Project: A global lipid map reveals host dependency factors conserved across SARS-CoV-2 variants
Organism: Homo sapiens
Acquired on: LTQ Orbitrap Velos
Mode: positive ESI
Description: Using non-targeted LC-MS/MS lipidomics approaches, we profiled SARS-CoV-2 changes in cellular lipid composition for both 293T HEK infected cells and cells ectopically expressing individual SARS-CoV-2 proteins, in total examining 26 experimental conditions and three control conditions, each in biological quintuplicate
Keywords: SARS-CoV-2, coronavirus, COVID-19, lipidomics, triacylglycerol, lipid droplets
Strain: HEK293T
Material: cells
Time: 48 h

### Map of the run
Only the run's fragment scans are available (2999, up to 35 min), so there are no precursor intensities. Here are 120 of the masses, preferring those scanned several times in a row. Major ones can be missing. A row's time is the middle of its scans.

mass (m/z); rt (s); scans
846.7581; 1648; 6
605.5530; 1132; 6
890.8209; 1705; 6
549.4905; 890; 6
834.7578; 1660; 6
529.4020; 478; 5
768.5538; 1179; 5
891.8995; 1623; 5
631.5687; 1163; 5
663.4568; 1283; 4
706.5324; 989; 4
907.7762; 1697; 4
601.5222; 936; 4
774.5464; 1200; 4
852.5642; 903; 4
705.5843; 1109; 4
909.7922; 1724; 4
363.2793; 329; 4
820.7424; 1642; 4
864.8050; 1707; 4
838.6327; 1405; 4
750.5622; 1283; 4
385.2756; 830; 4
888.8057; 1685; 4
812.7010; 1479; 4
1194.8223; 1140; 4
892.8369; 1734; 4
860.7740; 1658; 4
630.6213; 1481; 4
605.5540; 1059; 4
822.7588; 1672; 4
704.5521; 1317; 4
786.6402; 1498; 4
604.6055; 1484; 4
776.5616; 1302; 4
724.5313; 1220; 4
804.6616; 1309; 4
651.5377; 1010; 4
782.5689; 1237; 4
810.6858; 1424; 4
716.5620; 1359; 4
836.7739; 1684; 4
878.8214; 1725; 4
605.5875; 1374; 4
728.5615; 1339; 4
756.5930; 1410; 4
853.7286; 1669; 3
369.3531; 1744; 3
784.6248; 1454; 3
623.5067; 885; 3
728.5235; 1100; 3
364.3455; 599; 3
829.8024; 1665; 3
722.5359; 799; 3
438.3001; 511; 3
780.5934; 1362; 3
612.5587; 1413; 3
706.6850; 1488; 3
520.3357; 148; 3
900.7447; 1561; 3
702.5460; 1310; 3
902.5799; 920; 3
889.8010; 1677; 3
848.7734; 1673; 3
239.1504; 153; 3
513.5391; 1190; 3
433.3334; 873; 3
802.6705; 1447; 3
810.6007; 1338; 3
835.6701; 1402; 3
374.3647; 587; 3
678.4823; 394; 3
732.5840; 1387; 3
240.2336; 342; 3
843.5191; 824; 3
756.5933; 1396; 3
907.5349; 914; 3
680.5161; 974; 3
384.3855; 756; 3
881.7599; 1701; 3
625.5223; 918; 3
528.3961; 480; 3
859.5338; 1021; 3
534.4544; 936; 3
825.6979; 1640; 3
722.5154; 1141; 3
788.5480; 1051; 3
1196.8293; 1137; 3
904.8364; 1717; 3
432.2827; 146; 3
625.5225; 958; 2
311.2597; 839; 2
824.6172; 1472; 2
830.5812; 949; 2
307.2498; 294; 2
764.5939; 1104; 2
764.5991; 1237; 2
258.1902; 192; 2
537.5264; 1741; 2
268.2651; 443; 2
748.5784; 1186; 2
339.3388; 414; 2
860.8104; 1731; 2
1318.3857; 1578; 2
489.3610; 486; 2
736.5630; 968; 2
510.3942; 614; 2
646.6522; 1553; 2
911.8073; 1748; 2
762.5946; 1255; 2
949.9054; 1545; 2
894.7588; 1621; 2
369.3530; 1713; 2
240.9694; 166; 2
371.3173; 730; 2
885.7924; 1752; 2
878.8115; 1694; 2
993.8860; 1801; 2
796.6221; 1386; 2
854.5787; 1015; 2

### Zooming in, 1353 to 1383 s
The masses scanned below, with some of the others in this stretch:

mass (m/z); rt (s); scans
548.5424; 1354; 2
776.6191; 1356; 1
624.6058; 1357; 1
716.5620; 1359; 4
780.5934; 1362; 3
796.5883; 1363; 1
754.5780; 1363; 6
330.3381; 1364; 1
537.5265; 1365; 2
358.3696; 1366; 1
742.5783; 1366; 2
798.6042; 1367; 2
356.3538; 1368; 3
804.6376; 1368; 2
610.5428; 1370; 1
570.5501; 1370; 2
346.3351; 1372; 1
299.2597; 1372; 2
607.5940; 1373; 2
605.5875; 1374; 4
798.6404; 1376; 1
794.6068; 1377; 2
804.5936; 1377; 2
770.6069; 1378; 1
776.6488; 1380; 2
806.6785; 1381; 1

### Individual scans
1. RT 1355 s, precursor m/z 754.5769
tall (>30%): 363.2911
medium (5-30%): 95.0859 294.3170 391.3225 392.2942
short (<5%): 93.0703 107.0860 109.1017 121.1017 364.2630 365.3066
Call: Composition C43H81NO7P+; not identified further. (p = 1.00).
Peak assignments: 95.0859 C7H11+; 109.1017 C8H13+; 294.3170 C20H40N+; 363.2911 C23H39O3+; 391.3225 C25H43O3+; 392.2942 C20H43NO4P+

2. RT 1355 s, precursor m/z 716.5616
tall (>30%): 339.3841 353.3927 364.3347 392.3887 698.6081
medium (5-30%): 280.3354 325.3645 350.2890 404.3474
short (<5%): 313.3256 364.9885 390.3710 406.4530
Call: Best ion formula, uncertain: C40H79NO7P+. This scan alone may not settle the call.

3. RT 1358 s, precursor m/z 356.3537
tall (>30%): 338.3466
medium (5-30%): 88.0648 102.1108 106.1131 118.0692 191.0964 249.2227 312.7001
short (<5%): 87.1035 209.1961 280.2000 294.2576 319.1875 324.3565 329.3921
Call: Best ion formula, uncertain: C22H46NO2+.

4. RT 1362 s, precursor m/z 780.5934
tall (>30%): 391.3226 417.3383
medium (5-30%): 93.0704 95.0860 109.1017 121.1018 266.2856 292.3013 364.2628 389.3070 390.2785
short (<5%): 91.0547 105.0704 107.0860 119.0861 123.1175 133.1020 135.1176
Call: Composition C45H83NO7P+; not identified further. (p = 0.98).
Peak assignments: 93.0704 C7H9+; 95.0860 C7H11+; 107.0860 C8H11+; 109.1017 C8H13+; 121.1018 C9H13+; 135.1176 C10H15+; 266.2856 C18H36N+; 292.3013 C20H38N+; 364.2628 C18H39NO4P+; 389.3070 C25H41O3+; 390.2785 C20H41NO4P+; 391.3226 C25H43O3+; 417.3383 C27H45O3+

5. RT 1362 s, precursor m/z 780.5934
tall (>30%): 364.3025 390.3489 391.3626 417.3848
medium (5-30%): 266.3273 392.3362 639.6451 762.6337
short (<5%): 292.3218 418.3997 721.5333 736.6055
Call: Best ion formula, uncertain: C45H83NO7P+. (p = 0.83).
Peak assignments: 364.3025 C26H38N+

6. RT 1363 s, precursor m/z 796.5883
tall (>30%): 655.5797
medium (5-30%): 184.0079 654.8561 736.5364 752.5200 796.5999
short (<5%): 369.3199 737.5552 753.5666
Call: Best ion formula, uncertain: C45H83NO8P+. (p = 0.82).
Peak assignments: 655.5797 C40H80O4P+

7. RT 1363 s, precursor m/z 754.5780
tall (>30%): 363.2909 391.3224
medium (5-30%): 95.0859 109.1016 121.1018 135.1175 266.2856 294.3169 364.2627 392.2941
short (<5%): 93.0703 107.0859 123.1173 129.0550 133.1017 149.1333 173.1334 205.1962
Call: Composition C43H81NO7P+; not identified further. (p = 1.00). Likely class: Glycerophospholipids.
Peak assignments: 93.0703 C7H9+; 95.0859 C7H11+; 107.0859 C8H11+; 109.1016 C8H13+; 121.1018 C9H13+; 135.1175 C10H15+; 266.2856 C18H36N+; 294.3169 C20H40N+; 363.2909 C23H39O3+; 364.2627 C18H39NO4P+; 391.3224 C25H43O3+; 392.2941 C20H43NO4P+

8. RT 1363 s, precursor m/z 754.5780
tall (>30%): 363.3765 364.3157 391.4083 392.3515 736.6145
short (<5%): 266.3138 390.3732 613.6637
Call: Composition C43H81NO7P+; not identified further. This scan alone may not settle the call.

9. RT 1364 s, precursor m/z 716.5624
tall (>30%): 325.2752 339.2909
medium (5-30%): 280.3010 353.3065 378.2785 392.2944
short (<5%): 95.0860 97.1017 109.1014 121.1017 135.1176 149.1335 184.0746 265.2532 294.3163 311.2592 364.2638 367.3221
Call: Likely formula C40H78NO7P ([M+H]+, ion C40H79NO7P+). (p = 0.98). Likely class: Glycerophospholipids.
Peak assignments: 280.3010 C19H38N+; 294.3163 C20H40N+; 325.2752 C20H37O3+; 339.2909 C21H39O3+; 353.3065 C22H41O3+; 367.3221 C23H43O3+; 378.2785 C19H41NO4P+; 392.2944 C20H43NO4P+

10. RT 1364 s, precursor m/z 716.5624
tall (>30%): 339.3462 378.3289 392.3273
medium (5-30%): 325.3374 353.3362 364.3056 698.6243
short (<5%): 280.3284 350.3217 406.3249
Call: Best ion formula, uncertain: C40H79NO7P+. This scan alone may not settle the call.

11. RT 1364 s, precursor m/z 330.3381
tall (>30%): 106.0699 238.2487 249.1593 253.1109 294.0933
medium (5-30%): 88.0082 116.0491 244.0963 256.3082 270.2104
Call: Best ion formula, uncertain: C20H44NO2+. Some main peaks are unassigned, so the spectrum may be mixed.

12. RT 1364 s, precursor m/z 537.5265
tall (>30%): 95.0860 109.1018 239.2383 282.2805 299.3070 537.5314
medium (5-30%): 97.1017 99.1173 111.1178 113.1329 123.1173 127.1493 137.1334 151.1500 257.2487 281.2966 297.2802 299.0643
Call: By mass alone: 137.1334 C10H17+, 127.1493 C9H19+, 123.1173 C9H15+, 113.1329 C8H17+, 111.1178 C8H15+, 109.1018 C8H13+, 99.1173 C7H15+, 97.1017 C7H13+, 95.0860 C7H11+. No formula scored well. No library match.

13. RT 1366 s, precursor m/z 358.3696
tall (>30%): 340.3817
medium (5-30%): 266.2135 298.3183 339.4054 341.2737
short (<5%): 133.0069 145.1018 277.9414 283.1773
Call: Best ion formula, uncertain: C22H48NO2+. Some main peaks are unassigned, so the spectrum may be mixed.

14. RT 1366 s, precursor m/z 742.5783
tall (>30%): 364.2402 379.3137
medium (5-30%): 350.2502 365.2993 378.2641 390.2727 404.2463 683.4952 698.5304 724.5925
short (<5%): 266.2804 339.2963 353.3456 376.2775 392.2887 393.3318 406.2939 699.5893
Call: Best ion formula, uncertain: C42H81NO7P+. (p = 0.77). Likely class: Glycerophospholipids.
Peak assignments: 350.2502 C24H32NO+

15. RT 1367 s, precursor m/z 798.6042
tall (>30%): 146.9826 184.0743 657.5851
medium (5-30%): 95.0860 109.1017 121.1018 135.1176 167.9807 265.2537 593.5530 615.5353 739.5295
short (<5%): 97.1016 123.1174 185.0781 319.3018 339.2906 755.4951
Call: Composition C45H85NO8P+; not identified further. (p = 0.96). Likely class: Glycerophospholipids.
Peak assignments: 95.0860 C7H11+; 97.1016 C7H13+; 109.1017 C8H13+; 121.1018 C9H13+; 123.1174 C9H15+; 135.1176 C10H15+; 184.0743 C5H15NO4P+; 265.2537 C18H33O+; 593.5530 C38H73O4+; 615.5353 C40H71O4+; 657.5851 C43H77O4+; 739.5295 C42H76O8P+

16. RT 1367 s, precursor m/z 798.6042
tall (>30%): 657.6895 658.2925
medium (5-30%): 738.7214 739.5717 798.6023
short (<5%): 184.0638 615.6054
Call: Composition C45H85NO8P+; not identified further. This scan alone may not settle the call. Some main peaks are unassigned, so the spectrum may be mixed.

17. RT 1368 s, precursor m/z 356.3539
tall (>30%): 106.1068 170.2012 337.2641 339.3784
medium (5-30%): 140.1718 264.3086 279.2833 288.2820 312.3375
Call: Composition C22H46NO2+; not identified further.

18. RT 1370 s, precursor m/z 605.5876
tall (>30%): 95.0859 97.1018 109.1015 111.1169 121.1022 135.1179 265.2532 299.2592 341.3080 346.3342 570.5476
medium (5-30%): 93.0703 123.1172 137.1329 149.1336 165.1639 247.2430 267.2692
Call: Reads as inorganic or metal-containing ion. This scan alone may not settle the call. (p = 0.78)

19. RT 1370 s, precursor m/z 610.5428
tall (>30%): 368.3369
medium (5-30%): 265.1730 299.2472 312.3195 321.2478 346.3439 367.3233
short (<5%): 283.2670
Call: Best ion formula, uncertain: C37H72NO5+. This scan alone may not settle the call.

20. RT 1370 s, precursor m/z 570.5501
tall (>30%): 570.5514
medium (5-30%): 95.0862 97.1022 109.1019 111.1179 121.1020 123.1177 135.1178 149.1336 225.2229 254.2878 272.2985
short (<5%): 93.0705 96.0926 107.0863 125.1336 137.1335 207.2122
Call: By mass alone: 149.1336 C11H17+, 137.1335 C10H17+, 135.1178 C10H15+, 125.1336 C9H17+, 123.1177 C9H15+, 121.1020 C9H13+, 111.1179 C8H15+, 109.1019 C8H13+, 107.0863 C8H11+, 97.1022 C7H13+, 95.0862 C7H11+, 93.0705 C7H9+. Ranked ion formulas (unconfirmed): C35H72NO4+ 0.39. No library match.

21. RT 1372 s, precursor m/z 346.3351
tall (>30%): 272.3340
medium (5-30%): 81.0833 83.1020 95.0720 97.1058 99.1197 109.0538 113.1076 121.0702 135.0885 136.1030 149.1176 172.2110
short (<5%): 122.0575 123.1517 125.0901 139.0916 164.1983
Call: Neutral losses: C2H2O3 to 272.3340. By mass alone: 113.1076 C6H13N2+. No formula scored well. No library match.

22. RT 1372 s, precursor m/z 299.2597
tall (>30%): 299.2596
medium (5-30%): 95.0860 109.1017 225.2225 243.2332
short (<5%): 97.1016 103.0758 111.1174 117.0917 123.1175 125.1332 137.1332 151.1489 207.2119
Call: Composition C18H35O3+; not identified further. (p = 0.99). Likely class: Glycerolipids.
Peak assignments: 95.0860 C7H11+; 97.1016 C7H13+; 103.0758 C5H11O2+; 109.1017 C8H13+; 111.1174 C8H15+; 117.0917 C6H13O2+; 123.1175 C9H15+; 125.1332 C9H17+; 137.1332 C10H17+; 151.1489 C11H19+; 207.2119 C15H27+; 225.2225 C15H29O+; 243.2332 C15H31O2+; 299.2596 precursor

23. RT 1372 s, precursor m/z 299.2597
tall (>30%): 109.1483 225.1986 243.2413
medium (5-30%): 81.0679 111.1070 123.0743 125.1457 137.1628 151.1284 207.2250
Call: Composition C18H35O3+; not identified further. This scan alone may not settle the call. Some main peaks are unassigned, so the spectrum may be mixed.

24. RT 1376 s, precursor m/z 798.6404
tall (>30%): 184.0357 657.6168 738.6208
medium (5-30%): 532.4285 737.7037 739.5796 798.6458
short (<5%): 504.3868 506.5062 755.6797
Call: Composition C46H89NO7P+; not identified further. This scan alone may not settle the call.

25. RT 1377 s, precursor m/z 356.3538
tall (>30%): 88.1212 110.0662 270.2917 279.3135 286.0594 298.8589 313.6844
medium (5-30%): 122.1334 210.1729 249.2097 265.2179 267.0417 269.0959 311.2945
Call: Composition C22H46NO2+; not identified further. Some main peaks are unassigned, so the spectrum may be mixed.

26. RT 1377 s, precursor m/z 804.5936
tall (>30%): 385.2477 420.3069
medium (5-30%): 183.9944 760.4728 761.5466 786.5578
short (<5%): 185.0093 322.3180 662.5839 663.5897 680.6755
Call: Composition C47H83NO7P+; not identified further. This scan alone may not settle the call.

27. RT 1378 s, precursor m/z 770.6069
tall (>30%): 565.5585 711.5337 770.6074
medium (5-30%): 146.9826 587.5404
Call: Likely formula C42H86NO7P ([M+Na]+, ion C42H86NNaO7P+). (p = 0.87). Likely class: Glycerophospholipids.
Peak assignments: 146.9826 C2H5NaO4P+; 565.5585 C37H73O3+; 711.5337 C39H77NaO7P+; 770.6074 precursor

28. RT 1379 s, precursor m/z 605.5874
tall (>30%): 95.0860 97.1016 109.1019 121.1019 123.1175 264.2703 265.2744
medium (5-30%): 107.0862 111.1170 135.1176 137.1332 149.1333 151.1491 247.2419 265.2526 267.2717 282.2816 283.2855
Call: By mass alone: 151.1491 C11H19+, 149.1333 C11H17+, 137.1332 C10H17+, 135.1176 C10H15+, 123.1175 C9H15+, 121.1019 C9H13+, 111.1170 C8H15+, 109.1019 C8H13+, 107.0862 C8H11+, 97.1016 C7H13+, 95.0860 C7H11+. No formula scored well. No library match.

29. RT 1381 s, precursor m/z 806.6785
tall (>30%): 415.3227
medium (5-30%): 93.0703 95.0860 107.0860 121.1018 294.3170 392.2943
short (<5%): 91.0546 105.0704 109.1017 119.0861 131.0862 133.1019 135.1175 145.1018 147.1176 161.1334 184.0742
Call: By mass alone: 121.1018 C9H13+, 107.0860 C8H11+, 95.0860 C7H11+, 93.0703 C7H9+. No formula scored well. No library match.

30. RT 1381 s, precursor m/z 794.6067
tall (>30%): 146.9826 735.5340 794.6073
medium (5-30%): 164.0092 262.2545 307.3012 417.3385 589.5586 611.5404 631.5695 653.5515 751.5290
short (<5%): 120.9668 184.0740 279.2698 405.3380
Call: Tentatively the lipid PC O-36:2 (C44H86NO7P, [M+Na]+). (p = 0.63).
Peak assignments: 146.9826 C2H5NaO4P+; 164.0092 C2H8NNaO4P+; 262.2545 C18H32N+; 307.3012 C21H39O+; 417.3385 C27H45O3+; 589.5586 C39H73O3+; 631.5695 C41H75O4+; 735.5340 C41H77NaO7P+; 794.6073 precursor

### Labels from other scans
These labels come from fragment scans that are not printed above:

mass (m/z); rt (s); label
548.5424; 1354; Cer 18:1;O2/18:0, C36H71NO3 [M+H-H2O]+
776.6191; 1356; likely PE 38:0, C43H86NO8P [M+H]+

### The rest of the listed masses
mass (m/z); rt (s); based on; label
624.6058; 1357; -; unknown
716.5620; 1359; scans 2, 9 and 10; probably C40H78NO7P [M+H]+
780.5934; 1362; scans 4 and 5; C45H83NO7P+
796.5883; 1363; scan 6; tentatively C45H83NO8P+
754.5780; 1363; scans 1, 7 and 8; C43H81NO7P+
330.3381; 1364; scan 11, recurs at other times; tentatively C20H44NO2+ (the spectrum may be mixed) (perhaps background, or a peak's tail)
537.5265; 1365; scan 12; unknown
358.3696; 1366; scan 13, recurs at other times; tentatively C22H48NO2+ (the spectrum may be mixed) (perhaps background, or a peak's tail)
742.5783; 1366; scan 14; tentatively C42H81NO7P+
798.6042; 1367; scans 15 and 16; C45H85NO8P+
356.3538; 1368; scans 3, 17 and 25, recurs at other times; tentatively C22H46NO2+ (perhaps background, or a peak's tail)
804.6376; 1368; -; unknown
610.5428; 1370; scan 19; tentatively C37H72NO5+
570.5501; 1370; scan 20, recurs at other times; unknown (perhaps background, or a peak's tail)
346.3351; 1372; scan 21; unknown
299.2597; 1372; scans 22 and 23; C18H35O3+
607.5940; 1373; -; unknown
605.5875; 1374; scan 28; unknown
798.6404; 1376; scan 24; probably C46H89NO7P+
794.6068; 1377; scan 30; tentatively PC O-36:2, C44H86NO7P [M+Na]+
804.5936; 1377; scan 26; probably C47H83NO7P+
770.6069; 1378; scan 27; probably C42H86NO7P [M+Na]+
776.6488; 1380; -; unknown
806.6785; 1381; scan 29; unknown